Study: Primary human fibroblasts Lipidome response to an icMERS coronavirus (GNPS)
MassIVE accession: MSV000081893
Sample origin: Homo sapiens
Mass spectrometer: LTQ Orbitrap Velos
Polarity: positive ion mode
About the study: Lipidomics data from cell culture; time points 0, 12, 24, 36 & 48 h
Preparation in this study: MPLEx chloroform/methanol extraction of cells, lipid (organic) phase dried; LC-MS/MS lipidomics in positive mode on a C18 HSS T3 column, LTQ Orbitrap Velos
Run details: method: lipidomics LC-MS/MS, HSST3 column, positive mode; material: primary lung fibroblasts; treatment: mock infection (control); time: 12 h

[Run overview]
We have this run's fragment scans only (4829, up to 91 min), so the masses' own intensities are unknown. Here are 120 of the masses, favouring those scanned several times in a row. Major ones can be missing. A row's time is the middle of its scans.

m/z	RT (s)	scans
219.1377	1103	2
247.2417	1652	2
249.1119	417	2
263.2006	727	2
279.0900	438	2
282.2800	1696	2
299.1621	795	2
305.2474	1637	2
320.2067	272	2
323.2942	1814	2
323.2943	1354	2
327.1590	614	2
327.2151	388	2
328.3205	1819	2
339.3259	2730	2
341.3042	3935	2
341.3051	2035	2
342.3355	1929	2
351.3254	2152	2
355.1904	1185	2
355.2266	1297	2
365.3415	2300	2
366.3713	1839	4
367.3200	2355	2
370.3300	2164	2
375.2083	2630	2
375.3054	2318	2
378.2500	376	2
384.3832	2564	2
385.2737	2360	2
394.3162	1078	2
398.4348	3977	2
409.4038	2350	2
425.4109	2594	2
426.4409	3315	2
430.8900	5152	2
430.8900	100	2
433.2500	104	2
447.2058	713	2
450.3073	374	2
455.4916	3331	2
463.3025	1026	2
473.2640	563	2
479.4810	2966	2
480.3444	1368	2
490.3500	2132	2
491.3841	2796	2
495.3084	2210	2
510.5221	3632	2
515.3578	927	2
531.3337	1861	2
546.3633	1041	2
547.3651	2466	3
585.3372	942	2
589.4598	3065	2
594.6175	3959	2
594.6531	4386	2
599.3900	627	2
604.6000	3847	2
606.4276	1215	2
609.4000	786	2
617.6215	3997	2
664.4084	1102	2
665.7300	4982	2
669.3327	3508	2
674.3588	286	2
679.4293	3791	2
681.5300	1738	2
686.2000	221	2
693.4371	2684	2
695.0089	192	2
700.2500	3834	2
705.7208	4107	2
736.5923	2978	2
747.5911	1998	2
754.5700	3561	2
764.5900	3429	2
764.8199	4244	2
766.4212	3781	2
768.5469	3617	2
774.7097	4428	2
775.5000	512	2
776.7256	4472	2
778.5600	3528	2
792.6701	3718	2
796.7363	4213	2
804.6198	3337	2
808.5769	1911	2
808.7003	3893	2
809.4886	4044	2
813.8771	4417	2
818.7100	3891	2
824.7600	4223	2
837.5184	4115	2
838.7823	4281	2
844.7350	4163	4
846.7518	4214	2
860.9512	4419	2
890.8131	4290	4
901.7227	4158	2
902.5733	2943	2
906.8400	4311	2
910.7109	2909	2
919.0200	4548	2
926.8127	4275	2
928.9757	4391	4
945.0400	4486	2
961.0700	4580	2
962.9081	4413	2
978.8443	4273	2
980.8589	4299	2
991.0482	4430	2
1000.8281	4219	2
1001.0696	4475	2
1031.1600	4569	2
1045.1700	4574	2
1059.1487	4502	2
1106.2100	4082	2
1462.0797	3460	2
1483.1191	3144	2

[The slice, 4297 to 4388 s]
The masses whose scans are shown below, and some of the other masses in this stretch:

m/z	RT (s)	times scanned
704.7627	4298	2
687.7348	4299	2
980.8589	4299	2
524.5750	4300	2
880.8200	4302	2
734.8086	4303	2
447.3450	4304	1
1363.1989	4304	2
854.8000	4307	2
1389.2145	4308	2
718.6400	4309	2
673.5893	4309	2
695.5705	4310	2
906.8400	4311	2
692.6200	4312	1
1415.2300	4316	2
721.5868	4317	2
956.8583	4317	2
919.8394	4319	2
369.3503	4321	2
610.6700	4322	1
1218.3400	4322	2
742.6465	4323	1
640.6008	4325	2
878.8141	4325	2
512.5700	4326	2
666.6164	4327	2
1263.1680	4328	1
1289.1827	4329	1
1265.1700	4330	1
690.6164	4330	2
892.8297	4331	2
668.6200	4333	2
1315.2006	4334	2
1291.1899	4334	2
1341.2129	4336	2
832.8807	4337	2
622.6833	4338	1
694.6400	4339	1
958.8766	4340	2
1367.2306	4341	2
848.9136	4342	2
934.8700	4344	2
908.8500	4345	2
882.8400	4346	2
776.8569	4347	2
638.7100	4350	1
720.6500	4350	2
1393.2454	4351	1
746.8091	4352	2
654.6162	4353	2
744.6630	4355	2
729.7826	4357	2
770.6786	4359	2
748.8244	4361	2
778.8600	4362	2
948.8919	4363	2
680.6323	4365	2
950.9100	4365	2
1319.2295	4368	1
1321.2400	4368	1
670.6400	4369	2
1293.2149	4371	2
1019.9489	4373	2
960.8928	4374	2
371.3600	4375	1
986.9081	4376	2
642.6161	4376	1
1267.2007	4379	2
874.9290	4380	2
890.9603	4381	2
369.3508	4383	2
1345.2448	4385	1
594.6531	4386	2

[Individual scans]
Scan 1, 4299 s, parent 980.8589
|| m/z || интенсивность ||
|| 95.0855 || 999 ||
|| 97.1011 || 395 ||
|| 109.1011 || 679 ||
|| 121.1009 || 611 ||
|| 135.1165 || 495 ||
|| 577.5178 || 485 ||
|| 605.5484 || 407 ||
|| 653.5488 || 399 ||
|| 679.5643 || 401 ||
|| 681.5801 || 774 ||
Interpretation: Assigned ions: 681.5801 C45H77O4+, 577.5178 C37H69O4+, 135.1165 C10H15+, 121.1009 C9H13+, 109.1011 C8H13+, 95.0855 C7H11+. [M+NH4]+ of TG 60:6, C63H110O6 (rule-based lipid annotation).

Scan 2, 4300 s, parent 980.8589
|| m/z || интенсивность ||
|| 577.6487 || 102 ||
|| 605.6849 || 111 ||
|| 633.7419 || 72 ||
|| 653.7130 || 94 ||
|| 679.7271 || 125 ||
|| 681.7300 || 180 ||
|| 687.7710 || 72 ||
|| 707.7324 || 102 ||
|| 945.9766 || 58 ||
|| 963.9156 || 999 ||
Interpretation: Fragments: 687.7710 C49H99+, 681.7300 C49H93+, 679.7271 C46H95O2+. Ion formula probably C63H114NO6+. Much of the strong signal is not assigned to this ion.

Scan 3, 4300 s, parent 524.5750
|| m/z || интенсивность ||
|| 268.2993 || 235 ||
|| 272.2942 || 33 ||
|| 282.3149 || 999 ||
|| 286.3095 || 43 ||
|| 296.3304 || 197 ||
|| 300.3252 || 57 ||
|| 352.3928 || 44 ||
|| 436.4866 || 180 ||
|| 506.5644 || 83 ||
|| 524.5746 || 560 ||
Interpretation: Peaks explained: 436.4866 C30H62N+, 296.3304 C20H42N+, 282.3149 C19H40N+, 268.2993 C18H38N+. C35H74NO+; most likely C35H74NO as [M]+. No structure assigned. Confidence 0.76. Likely class: Organonitrogen compounds.

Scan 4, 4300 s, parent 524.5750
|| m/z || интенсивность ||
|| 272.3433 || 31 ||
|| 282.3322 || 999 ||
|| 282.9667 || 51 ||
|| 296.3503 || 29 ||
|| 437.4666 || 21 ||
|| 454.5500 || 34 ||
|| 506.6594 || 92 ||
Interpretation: The ion is C35H74NO+. A better scan would help confirm this.

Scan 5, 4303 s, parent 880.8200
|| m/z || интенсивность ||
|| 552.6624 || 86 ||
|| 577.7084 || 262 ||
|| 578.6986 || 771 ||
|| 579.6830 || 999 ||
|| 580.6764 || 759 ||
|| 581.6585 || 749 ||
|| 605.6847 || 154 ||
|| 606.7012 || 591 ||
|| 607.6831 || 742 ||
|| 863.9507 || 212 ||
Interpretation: Ion formula probably C55H108NO6+. What was isolated is the M+2 isotope of that ion.

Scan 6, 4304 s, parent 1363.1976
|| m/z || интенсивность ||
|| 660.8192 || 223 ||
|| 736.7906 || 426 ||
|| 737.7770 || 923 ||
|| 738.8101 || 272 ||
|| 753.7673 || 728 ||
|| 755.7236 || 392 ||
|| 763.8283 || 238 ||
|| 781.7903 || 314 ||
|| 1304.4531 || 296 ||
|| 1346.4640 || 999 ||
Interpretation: Ion formula probably C94H156NO4+. This ion alone may not settle the call. Much of the strong signal is not assigned to this ion.

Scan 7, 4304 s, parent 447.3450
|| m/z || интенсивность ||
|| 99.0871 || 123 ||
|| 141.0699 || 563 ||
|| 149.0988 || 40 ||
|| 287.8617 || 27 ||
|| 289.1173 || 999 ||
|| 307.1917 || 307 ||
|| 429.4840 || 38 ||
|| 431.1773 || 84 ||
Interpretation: Ion formula probably C28H47O4+. A better scan would help confirm this. Much of the strong signal is not assigned to this ion.

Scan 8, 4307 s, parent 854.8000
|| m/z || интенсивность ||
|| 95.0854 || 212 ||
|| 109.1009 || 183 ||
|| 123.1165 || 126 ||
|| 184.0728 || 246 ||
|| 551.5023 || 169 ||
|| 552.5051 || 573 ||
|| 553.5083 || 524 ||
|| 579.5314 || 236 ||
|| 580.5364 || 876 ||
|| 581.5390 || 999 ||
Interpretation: Small ions: 123.1165 C9H15+, 109.1009 C8H13+, 95.0854 C7H11+. No formula scored well. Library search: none.

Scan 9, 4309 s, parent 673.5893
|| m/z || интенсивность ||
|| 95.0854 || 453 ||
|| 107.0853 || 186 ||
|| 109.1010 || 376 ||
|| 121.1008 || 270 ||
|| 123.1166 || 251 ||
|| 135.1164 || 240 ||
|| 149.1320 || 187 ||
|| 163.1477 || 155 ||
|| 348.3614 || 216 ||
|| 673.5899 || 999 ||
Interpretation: Peaks explained: 121.1008 C9H13+, 109.1010 C8H13+, 95.0854 C7H11+. Ion formula probably C47H77O2+. Confidence 0.54.

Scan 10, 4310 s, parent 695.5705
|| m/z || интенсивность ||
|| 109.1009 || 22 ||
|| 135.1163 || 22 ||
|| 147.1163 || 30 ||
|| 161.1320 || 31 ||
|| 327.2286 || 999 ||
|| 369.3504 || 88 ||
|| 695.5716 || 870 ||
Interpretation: Likely the lipid CE 20:4 (C47H76O2, [M+Na]+). Confidence 0.80.

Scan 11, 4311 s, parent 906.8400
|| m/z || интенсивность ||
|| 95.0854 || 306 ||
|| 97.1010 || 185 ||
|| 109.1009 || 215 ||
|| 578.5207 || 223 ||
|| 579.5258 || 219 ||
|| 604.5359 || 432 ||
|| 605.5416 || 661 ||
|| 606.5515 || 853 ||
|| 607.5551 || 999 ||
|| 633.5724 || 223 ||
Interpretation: Ion formula probably C57H112NO6+. A better scan would help confirm this. Confidence 0.81.

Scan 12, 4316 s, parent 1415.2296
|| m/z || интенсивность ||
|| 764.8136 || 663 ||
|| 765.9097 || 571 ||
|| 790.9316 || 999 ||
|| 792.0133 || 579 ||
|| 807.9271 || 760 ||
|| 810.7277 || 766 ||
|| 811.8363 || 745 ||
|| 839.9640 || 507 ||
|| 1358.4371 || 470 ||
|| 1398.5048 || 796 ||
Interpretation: Ion formula probably C98H160NO4+. This ion alone may not settle the call. Much of the strong signal is not assigned to this ion.

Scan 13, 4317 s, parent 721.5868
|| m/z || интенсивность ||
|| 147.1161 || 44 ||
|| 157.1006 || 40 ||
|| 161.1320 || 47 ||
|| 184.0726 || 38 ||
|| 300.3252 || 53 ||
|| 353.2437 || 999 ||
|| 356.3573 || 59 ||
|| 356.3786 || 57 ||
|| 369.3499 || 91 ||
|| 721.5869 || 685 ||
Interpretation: Fragments: 161.1320 C12H17+, 157.1006 C12H13+, 147.1161 C11H15+. A weak lead: CE 22:5, C49H78O2, [M+Na]+. Confidence 0.65.

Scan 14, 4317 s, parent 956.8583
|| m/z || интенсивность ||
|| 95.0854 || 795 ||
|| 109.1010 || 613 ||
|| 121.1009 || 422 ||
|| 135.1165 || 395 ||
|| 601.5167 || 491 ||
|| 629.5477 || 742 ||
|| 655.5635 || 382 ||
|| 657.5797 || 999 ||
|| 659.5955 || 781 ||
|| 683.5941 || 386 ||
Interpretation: Fragments: 659.5955 C43H79O4+, 657.5797 C43H77O4+, 629.5477 C41H73O4+, 95.0854 C7H11+. [M+NH4]+ of TG 58:4, C61H110O6 (rule-based lipid annotation).

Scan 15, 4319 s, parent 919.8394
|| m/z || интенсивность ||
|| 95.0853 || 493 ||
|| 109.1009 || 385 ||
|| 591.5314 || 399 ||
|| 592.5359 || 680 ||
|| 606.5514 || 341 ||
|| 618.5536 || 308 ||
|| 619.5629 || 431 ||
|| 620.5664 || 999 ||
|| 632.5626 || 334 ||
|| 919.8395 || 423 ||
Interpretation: Fragments: 632.5626 C40H74NO4+, 109.1009 C8H13+, 95.0853 C7H11+. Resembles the [M+NH4]+ spectrum of TG 53:2 (m/z 890.8171); the precursor differs by +CH3N. 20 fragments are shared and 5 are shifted. Formula C57H107NO6, [M+NH4]+. The link is tentative.

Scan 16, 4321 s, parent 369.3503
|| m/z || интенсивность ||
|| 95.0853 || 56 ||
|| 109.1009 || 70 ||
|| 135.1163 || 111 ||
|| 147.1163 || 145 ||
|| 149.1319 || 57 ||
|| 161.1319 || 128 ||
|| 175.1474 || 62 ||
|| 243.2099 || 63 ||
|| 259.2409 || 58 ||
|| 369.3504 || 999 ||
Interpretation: Assigned ions: 161.1319 C12H17+, 147.1163 C11H15+, 135.1163 C10H15+, 109.1009 C8H13+. The ion is C27H45+. Confidence 1.00. Likely class: Steroids and steroid derivatives.

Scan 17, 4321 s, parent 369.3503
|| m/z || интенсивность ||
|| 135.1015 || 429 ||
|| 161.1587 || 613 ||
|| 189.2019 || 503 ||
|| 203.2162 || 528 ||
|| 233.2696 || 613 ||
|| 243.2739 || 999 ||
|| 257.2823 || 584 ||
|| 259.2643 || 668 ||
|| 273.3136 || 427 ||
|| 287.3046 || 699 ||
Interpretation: The ion is C27H45+. A better scan would help confirm this. Much of the strong signal is not assigned to this ion.

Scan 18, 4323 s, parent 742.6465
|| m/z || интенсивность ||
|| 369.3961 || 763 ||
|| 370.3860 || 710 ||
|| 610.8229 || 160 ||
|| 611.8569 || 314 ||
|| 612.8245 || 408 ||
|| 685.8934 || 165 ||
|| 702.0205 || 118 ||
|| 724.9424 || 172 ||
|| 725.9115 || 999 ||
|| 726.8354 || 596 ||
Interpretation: Ion formula probably C51H84NO2+. A better scan would help confirm this.

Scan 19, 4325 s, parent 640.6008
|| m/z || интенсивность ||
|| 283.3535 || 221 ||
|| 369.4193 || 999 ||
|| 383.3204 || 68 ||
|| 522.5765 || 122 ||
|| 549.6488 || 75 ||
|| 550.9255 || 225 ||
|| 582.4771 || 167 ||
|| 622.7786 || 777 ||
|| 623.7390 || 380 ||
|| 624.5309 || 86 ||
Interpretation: Ion formula probably C43H78NO2+. A better scan would help confirm this.

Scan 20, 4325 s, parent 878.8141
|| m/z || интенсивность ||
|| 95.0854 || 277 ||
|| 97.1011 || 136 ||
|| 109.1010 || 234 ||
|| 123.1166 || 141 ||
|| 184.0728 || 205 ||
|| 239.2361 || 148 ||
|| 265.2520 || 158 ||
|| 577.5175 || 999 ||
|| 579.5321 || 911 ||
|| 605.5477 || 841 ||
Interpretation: Peaks explained: 579.5321 C37H71O4+, 577.5175 C37H69O4+. Lipid: TG 52:1 (C55H104O6, [M+NH4]+).

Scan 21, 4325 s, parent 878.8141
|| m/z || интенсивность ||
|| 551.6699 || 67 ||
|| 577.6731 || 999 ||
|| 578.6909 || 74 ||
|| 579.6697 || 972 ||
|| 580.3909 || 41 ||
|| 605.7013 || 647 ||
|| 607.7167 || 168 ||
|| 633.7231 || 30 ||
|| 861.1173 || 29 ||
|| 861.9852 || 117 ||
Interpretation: Ion formula probably C55H108NO6+.

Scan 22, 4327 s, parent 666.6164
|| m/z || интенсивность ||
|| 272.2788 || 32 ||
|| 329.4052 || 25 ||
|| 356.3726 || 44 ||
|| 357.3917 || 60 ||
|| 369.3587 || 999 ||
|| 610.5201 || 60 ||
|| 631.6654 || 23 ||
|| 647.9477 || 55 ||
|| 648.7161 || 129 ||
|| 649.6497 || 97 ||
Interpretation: Ion formula probably C45H80NO2+. Confidence 0.83. Likely class: Steroids and steroid derivatives. A better scan would help confirm this.

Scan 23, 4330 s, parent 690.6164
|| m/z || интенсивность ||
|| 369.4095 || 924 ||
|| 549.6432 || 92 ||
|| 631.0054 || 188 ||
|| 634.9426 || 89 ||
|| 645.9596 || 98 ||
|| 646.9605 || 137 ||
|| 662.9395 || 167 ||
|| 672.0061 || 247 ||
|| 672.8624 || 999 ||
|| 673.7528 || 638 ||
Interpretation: Ion formula probably C47H80NO2+.

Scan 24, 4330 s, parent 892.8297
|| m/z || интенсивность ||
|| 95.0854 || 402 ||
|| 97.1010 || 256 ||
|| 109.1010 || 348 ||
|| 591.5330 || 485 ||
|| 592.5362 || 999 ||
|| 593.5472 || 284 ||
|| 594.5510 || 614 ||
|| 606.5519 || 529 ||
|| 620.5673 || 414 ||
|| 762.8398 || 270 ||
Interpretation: Assigned product ions: 593.5472 C38H73O4+, 591.5330 C38H71O4+, 109.1010 C8H13+, 95.0854 C7H11+. The ion is C56H110NO6+. Confidence 0.99. Likely class: Glycerolipids.

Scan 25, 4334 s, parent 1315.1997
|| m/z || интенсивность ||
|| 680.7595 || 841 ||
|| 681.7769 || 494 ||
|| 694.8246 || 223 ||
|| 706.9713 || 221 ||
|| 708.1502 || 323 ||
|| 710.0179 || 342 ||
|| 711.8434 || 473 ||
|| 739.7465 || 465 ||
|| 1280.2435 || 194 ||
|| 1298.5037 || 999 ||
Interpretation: Ion formula probably C90H156NO4+. This ion alone may not settle the call. Much of the strong signal is not assigned to this ion.

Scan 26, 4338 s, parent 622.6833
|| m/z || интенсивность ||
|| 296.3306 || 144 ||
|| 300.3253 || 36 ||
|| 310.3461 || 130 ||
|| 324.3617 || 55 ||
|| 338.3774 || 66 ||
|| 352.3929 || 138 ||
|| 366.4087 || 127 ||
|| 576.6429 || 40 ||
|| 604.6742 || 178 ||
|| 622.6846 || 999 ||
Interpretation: Assigned product ions: 604.6742 C42H86N+, 352.3929 C24H50N+, 310.3461 C21H44N+, 296.3306 C20H42N+. C42H88NO+; most likely C42H87NO as [M+H]+. No structure assigned. Confidence 0.83.

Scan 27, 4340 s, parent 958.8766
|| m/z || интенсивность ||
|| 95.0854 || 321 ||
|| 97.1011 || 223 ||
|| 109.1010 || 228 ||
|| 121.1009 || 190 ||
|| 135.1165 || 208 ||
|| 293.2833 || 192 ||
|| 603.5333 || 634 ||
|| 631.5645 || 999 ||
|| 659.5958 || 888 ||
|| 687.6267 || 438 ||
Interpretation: Assigned product ions: 687.6267 C45H83O4+, 659.5958 C43H79O4+, 631.5645 C41H75O4+, 603.5333 C39H71O4+. [M+NH4]+ of TG 58:3, C61H112O6 (rule-based lipid annotation). Sum composition; the individual chains are not resolved.

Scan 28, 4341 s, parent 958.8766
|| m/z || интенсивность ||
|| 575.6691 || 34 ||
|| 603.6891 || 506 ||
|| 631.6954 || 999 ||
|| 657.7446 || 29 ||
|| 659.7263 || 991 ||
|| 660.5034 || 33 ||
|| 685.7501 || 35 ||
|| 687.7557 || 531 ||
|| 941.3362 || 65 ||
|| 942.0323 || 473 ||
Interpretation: Ion formula probably C61H116NO6+. A better scan would help confirm this. Confidence 0.84.

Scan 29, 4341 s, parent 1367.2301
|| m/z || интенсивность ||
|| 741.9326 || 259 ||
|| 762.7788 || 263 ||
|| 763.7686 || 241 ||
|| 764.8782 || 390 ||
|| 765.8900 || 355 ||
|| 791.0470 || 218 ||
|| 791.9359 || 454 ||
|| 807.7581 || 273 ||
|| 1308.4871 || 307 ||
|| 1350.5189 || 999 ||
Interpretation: Ion formula probably C94H160NO4+. This ion alone may not settle the call. Much of the strong signal is not assigned to this ion.

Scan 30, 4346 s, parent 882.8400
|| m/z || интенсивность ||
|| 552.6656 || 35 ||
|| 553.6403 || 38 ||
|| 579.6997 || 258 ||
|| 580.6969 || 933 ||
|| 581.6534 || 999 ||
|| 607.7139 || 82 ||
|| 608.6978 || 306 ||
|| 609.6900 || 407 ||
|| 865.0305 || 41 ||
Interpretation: Ion formula probably C55H110NO6+. What was isolated is the M+2 isotope of that ion.

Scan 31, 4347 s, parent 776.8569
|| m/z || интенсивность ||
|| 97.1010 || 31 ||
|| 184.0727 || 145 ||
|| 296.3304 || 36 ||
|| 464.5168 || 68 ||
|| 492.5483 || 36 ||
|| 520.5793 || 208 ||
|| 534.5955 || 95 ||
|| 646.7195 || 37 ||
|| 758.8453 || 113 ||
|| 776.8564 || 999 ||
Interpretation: Neutral losses: H2O to 758.8453. Small ions: 97.1010 C7H13+. No formula scored well. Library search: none.

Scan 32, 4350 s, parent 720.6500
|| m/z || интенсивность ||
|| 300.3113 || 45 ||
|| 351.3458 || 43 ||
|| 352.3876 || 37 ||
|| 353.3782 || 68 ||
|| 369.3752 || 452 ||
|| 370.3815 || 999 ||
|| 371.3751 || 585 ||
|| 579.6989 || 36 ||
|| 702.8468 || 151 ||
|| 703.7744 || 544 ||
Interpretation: Ion formula probably C45H86NO5+. A better scan would help confirm this. Confidence 0.80.

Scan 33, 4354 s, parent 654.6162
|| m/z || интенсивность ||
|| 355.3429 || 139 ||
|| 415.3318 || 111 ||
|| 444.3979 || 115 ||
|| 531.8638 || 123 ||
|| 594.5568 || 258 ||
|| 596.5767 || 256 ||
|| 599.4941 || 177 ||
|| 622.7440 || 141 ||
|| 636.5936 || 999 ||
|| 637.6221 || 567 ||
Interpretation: Ion formula probably C44H80NO2+. A better scan would help confirm this.

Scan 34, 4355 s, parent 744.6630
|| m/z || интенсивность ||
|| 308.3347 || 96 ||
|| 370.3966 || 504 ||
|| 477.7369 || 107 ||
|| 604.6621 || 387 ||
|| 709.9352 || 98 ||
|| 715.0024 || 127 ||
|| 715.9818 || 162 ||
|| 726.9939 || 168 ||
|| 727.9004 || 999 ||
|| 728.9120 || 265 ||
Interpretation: Ion formula probably C51H86NO2+. A better scan would help confirm this.

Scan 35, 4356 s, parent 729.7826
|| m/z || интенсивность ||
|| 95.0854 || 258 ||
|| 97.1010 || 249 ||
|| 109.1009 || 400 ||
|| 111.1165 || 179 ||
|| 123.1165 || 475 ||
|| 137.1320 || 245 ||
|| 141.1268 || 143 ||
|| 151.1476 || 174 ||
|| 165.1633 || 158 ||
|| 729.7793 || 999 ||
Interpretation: Formula candidates: C51H101O+ 0.80. If right, neutral C51H100O, [M+H]+. If C51H101O+: fragment formulas: 123.1165 C9H15+, 109.1009 C8H13+. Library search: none.

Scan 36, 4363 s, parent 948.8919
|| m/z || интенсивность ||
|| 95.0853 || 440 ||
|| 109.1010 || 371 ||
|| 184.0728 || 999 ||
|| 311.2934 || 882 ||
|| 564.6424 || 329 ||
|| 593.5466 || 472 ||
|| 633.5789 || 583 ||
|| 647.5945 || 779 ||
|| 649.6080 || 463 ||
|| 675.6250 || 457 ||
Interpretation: Peaks explained: 675.6250 C44H83O4+, 649.6080 C42H81O4+, 647.5945 C42H79O4+, 633.5789 C41H77O4+, 593.5466 C38H73O4+, 311.2934 C20H39O2+. Precursor ion composition C60H118NO6+; no structure assigned.

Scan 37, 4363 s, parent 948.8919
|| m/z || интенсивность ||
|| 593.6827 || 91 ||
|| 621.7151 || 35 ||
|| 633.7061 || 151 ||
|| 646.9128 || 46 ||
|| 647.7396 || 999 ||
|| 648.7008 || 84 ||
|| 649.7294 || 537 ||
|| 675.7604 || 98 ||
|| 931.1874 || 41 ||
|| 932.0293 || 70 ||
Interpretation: C60H118NO6+; most likely C60H114O6 as [M+NH4]+. No structure assigned. A better scan would help confirm this. Confidence 0.81.

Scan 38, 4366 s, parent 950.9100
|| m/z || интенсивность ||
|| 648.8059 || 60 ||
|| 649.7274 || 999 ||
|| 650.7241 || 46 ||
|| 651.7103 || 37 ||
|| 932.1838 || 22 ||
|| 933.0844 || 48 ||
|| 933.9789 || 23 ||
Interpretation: Ion formula probably C60H120NO6+. A better scan would help confirm this.

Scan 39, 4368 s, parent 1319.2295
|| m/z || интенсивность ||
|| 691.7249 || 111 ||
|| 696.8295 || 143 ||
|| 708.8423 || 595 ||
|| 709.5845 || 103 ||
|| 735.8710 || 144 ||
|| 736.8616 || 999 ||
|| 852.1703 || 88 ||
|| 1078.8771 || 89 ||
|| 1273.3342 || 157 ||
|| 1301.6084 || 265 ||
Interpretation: Ion formula probably C90H160NO4+. This ion alone may not settle the call. Much of the strong signal is not assigned to this ion.

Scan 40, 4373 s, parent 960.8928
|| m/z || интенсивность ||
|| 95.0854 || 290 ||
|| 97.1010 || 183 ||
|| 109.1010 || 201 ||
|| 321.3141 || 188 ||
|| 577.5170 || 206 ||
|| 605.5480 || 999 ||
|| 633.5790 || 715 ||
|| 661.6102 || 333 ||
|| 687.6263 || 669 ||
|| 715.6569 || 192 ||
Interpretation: Assigned ions: 687.6263 C45H83O4+, 661.6102 C43H81O4+, 633.5790 C41H77O4+, 605.5480 C39H73O4+. Lipid: TG 58:2 (C61H114O6, [M+NH4]+).

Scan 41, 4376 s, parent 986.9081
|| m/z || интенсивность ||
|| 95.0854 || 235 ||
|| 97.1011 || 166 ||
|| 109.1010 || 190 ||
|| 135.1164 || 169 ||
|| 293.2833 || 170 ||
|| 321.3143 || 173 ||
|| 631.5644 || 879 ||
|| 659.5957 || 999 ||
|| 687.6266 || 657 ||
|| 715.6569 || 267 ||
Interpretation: Peaks explained: 715.6569 C47H87O4+, 687.6266 C45H83O4+, 659.5957 C43H79O4+, 631.5644 C41H75O4+. triacylglycerol; TG 60:3; C63H116O6; [M+NH4]+.

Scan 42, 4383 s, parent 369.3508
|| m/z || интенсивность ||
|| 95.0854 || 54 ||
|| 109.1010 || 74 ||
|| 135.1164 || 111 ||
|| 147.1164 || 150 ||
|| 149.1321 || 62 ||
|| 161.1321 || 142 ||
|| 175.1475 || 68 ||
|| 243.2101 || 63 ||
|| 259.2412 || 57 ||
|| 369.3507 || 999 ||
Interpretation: Assigned product ions: 161.1321 C12H17+, 147.1164 C11H15+, 135.1164 C10H15+. The ion is C27H45+. Confidence 1.00. Likely class: Steroids and steroid derivatives.

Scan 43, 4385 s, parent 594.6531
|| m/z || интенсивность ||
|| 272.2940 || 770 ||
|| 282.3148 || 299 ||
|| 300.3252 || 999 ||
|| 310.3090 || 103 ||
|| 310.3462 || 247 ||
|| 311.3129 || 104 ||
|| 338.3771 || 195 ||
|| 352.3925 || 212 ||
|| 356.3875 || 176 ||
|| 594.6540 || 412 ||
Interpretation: Peaks explained: 352.3925 C24H50N+, 338.3771 C23H48N+, 310.3462 C21H44N+, 300.3252 C19H42NO+, 282.3148 C19H40N+, 272.2940 C17H38NO+. The ion is C40H84NO+. Confidence 0.97. Likely class: Organonitrogen compounds.

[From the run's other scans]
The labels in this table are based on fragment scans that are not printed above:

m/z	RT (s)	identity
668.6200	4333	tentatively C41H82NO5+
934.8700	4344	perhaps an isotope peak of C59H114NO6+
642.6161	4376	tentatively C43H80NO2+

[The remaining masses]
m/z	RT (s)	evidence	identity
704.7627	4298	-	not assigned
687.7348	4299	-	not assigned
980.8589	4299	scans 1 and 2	TG 60:6, C63H110O6 [M+NH4]+
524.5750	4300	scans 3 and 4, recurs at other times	probably C35H74NO [M]+ (perhaps background, or a peak's tail)
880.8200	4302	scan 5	perhaps an isotope peak of C55H108NO6+
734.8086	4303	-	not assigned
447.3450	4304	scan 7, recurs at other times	tentatively C28H47O4+ (the spectrum may be mixed) (perhaps background, or a peak's tail)
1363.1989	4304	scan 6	tentatively C94H156NO4+ (the spectrum may be mixed)
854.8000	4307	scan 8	not assigned
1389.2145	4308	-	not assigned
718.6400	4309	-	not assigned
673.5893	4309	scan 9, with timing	probably [M+H]+ of the molecule that gives 695.5705 (likely CE 20:4)
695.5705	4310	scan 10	likely CE 20:4, C47H76O2 [M+Na]+
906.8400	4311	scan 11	tentatively C57H112NO6+
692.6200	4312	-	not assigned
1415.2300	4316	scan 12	tentatively C98H160NO4+ (the spectrum may be mixed)
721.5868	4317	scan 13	tentatively CE 22:5, C49H78O2 [M+Na]+
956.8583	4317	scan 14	TG 58:4, C61H110O6 [M+NH4]+
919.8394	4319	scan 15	probably C57H107NO6 [M+NH4]+
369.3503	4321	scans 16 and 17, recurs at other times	C27H45+ (perhaps background, or a peak's tail)
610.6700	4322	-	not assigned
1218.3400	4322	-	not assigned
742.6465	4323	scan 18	tentatively C51H84NO2+
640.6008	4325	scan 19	tentatively C43H78NO2+
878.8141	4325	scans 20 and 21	TG 52:1, C55H104O6 [M+NH4]+
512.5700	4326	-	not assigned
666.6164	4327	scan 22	tentatively C45H80NO2+
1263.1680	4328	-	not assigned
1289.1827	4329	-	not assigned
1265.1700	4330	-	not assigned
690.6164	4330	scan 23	tentatively C47H80NO2+
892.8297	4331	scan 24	C56H110NO6+
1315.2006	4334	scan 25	tentatively C90H156NO4+ (the spectrum may be mixed)
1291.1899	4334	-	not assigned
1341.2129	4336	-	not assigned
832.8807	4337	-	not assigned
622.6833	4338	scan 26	probably C42H87NO [M+H]+
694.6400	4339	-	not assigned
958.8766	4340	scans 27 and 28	TG 58:3, C61H112O6 [M+NH4]+
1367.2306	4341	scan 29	tentatively C94H160NO4+ (the spectrum may be mixed)
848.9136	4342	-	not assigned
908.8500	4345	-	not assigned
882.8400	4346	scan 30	perhaps an isotope peak of C55H110NO6+
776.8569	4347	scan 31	not assigned
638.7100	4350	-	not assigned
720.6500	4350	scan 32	tentatively C45H86NO5+
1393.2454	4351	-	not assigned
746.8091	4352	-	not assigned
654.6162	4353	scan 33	tentatively C44H80NO2+
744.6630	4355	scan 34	tentatively C51H86NO2+
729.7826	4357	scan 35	not assigned
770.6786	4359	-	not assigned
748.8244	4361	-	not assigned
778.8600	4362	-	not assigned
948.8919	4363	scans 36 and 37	probably C60H114O6 [M+NH4]+
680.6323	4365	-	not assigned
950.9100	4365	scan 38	tentatively C60H120NO6+
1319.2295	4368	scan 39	tentatively C90H160NO4+ (the spectrum may be mixed)
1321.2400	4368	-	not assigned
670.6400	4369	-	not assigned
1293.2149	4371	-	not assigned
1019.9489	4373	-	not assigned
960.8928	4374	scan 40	TG 58:2, C61H114O6 [M+NH4]+
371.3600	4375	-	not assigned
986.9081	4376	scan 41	TG 60:3, C63H116O6 [M+NH4]+
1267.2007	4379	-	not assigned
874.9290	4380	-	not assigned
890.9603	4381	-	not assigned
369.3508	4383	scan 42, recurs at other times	C27H45+ (perhaps background, or a peak's tail)
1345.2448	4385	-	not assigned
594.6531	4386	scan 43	C40H84NO+

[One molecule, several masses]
- At 4310 s, 2 masses probably come from one molecule, likely CE 20:4 (C47H76O2): 695.5705 [M+Na]+ and 673.5893 [M+H]+.